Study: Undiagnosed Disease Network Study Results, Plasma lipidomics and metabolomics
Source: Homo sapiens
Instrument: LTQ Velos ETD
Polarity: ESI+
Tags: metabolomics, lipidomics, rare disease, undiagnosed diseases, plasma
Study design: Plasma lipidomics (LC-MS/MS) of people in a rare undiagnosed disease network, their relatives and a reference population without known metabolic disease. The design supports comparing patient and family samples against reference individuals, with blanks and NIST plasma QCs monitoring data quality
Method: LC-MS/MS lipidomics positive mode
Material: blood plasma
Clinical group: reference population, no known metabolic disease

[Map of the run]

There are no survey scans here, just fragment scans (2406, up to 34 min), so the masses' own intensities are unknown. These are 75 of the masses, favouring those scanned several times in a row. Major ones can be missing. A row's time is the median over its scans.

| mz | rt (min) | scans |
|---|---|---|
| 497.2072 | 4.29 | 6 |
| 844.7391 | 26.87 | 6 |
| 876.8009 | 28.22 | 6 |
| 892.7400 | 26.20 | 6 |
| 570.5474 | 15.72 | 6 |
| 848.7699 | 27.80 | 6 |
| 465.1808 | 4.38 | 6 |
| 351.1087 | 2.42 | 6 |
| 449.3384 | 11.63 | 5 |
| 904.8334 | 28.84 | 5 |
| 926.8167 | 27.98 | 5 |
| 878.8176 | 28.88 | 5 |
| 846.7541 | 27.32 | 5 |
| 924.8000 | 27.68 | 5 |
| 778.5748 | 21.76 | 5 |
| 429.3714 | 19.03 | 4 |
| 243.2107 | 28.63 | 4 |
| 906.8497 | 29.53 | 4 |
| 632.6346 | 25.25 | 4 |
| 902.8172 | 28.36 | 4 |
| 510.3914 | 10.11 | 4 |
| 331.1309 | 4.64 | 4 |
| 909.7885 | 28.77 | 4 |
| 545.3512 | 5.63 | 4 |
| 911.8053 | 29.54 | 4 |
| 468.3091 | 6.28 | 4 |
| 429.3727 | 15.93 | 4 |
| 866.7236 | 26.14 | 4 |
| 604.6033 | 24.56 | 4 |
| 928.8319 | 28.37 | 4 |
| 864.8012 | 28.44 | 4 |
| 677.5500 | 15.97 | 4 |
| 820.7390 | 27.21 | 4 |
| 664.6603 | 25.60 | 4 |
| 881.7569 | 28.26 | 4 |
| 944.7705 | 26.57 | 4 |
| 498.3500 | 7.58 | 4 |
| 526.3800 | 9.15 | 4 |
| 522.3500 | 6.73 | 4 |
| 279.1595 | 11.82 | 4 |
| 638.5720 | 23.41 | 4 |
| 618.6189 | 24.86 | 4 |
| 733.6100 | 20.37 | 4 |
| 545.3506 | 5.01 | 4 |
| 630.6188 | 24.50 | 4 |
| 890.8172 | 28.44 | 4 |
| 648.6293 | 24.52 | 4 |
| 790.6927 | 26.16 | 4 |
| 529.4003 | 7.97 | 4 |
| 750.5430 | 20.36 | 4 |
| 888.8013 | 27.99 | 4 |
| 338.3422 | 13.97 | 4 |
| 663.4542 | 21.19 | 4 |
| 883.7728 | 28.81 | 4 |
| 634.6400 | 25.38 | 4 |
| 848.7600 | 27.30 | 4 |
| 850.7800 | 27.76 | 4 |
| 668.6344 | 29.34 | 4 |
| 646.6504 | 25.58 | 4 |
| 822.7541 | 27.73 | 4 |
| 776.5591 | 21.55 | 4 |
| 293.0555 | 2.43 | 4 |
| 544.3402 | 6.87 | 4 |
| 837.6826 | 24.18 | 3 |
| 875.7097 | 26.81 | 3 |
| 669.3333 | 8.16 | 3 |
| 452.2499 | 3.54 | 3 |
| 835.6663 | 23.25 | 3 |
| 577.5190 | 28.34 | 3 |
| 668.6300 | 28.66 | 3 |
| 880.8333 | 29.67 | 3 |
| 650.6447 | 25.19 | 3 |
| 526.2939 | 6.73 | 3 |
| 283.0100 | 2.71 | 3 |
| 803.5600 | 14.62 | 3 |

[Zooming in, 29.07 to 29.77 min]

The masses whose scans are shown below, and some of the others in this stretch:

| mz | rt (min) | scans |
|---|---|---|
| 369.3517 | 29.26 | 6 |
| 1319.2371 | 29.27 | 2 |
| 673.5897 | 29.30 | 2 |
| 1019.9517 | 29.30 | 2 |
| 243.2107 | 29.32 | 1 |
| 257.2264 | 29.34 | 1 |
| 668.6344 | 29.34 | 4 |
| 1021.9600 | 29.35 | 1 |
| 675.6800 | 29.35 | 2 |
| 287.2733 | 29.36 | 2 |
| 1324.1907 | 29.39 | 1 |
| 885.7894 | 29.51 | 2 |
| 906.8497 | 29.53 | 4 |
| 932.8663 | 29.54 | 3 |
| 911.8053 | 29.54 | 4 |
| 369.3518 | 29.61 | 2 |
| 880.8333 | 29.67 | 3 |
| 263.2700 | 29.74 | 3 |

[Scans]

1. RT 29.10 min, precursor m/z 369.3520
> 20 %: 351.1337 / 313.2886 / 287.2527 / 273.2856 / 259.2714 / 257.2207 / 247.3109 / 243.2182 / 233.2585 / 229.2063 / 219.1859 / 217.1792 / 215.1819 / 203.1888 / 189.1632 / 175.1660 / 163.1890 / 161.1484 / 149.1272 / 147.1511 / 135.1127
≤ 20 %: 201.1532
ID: Best ion formula, uncertain: C27H45+. A better scan would help confirm this. Some main peaks are unassigned, so the spectrum may be mixed.

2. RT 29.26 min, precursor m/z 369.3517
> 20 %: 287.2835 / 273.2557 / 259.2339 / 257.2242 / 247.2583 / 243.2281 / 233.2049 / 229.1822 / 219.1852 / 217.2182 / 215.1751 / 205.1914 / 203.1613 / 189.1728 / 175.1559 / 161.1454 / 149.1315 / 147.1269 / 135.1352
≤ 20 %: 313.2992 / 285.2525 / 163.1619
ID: Best ion formula, uncertain: C27H45+. A better scan would help confirm this. Some main peaks are unassigned, so the spectrum may be mixed.

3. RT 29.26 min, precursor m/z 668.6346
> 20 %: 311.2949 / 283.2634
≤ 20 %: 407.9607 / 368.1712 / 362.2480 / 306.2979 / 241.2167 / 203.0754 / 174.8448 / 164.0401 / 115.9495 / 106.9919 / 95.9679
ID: Best ion formula, uncertain: C45H82NO2+.
Peak formulas, by exact mass:
- 311.2949 C20H39O2+
- 283.2634 C18H35O2+
- 241.2167 C15H29O2+

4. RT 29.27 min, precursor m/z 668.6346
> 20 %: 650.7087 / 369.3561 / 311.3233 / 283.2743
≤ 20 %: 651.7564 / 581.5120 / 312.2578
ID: Ion formula C45H82NO2+; adduct and structure open. A better scan would help confirm this. Some main peaks are unassigned, so the spectrum may be mixed.

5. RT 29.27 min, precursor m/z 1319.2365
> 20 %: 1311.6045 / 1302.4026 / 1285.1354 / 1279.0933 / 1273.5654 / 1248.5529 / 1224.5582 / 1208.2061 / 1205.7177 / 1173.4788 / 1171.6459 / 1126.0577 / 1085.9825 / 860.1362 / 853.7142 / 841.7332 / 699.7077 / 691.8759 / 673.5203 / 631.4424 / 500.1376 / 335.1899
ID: Best ion formula, uncertain: C90H160NO4+. Another ion of the same compound would help confirm this. Some main peaks are unassigned, so the spectrum may be mixed.

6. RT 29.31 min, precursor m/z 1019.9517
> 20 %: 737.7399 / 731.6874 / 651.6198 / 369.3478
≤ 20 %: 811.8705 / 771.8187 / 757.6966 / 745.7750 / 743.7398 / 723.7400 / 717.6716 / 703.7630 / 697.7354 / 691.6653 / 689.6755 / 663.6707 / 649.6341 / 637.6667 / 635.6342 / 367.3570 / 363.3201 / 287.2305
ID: Best ion formula, uncertain: C72H123O2+. A better scan would help confirm this. Some main peaks are unassigned, so the spectrum may be mixed.

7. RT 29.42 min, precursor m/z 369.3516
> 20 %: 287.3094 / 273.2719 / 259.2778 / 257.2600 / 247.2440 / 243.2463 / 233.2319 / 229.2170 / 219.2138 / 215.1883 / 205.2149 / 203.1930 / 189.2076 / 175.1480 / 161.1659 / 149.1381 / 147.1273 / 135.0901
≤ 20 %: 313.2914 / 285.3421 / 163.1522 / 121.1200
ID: Best ion formula, uncertain: C27H45+. A better scan would help confirm this. Some main peaks are unassigned, so the spectrum may be mixed.

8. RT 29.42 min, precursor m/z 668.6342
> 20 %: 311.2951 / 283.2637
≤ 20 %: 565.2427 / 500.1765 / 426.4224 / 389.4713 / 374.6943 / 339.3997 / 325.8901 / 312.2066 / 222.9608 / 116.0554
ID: Tentatively the lipid CE 18:1 (C45H78O2, [M+NH4]+).
Peak formulas, by exact mass:
- 339.3997 C24H51+
- 311.2951 C20H39O2+
- 283.2637 C18H35O2+

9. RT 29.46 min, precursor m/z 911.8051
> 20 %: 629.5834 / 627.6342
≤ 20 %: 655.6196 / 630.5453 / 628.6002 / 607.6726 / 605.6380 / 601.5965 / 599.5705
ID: Ion formula C57H108NaO6+; adduct and structure open. A better scan would help confirm this.

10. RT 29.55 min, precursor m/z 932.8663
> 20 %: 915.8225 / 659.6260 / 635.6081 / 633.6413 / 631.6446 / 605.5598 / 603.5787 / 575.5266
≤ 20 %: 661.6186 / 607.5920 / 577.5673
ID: Best ion formula, uncertain: C59H114NO6+. A better scan would help confirm this.

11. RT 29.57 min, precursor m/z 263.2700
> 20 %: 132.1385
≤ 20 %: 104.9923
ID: Best ion formula, uncertain: C14H35N2O2+.
Peak formulas, by exact mass:
- 132.1385 C7H18NO+

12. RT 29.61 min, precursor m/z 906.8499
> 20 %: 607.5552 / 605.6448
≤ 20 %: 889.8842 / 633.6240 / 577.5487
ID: Best ion formula, uncertain: C57H112NO6+. A better scan would help confirm this.

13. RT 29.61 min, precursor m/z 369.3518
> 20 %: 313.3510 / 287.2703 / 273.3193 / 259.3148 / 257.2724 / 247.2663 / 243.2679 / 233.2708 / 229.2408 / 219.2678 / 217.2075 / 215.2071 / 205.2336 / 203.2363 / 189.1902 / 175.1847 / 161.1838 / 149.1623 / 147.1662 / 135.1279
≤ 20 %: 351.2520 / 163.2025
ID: Ion formula C27H45+; adduct and structure open. A better scan would help confirm this. Some main peaks are unassigned, so the spectrum may be mixed.

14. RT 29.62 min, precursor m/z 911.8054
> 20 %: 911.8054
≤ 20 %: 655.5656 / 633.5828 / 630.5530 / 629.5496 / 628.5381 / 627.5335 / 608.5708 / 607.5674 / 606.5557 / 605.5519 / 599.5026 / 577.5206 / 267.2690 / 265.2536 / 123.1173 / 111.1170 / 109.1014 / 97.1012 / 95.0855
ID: C57H108NaO6+; most likely C57H108O6 as [M+Na]+. No structure assigned. Likely class: Glycerolipids.
Peak formulas, by exact mass:
- 911.8054 C57H108NaO6+ (precursor)
- 655.5656 C41H76NaO4+
- 627.5335 C39H72NaO4+
- 599.5026 C37H68NaO4+
- 577.5206 C37H69O4+
- 267.2690 C18H35O+
- 265.2536 C18H33O+
- 123.1173 C9H15+
- 109.1014 C8H13+
- 97.1012 C7H13+
- 95.0855 C7H11+

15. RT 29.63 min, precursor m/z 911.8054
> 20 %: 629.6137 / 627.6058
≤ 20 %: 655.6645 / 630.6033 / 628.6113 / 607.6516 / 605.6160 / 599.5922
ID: C57H108NaO6+; most likely C57H108O6 as [M+Na]+. No structure assigned. Likely class: Glycerolipids. A better scan would help confirm this.

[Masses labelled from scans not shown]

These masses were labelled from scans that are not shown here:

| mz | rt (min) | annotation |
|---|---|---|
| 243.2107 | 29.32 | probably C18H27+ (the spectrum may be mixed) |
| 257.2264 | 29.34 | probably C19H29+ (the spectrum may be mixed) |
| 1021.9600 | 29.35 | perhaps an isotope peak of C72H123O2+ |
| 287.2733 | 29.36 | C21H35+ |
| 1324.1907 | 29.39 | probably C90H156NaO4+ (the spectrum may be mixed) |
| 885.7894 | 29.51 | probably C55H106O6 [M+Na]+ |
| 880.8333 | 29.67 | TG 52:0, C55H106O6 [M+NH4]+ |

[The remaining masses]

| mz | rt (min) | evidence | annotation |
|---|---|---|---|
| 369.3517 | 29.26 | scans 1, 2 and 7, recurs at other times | tentatively C27H45+ (the spectrum may be mixed) (perhaps background, or a peak's tail) |
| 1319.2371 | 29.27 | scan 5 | tentatively C90H160NO4+ (the spectrum may be mixed) |
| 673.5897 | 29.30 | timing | probably [M+Na]+ of the molecule that gives 668.6344 (tentatively CE 18:1) |
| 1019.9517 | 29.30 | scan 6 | tentatively C72H123O2+ (the spectrum may be mixed) |
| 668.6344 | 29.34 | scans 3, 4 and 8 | tentatively CE 18:1, C45H78O2 [M+NH4]+ |
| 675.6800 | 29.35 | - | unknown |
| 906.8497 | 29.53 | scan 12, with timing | probably [M+NH4]+ of the molecule that gives 911.8053 (C57H108O6) |
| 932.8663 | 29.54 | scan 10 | tentatively C59H114NO6+ |
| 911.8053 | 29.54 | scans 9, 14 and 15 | probably C57H108O6 [M+Na]+ |
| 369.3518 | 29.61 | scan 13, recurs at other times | probably C27H45+ (the spectrum may be mixed) (perhaps background, or a peak's tail) |
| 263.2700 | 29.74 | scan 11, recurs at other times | tentatively C14H35N2O2+ (perhaps background, or a peak's tail) |

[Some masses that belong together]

- At 29.34 min, 2 masses probably come from one molecule, tentatively CE 18:1 (C45H78O2): 668.6344 [M+NH4]+ and 673.5897 [M+Na]+.
- At 29.54 min, 2 masses probably come from one molecule, C57H108O6: 911.8053 [M+Na]+ and 906.8497 [M+NH4]+.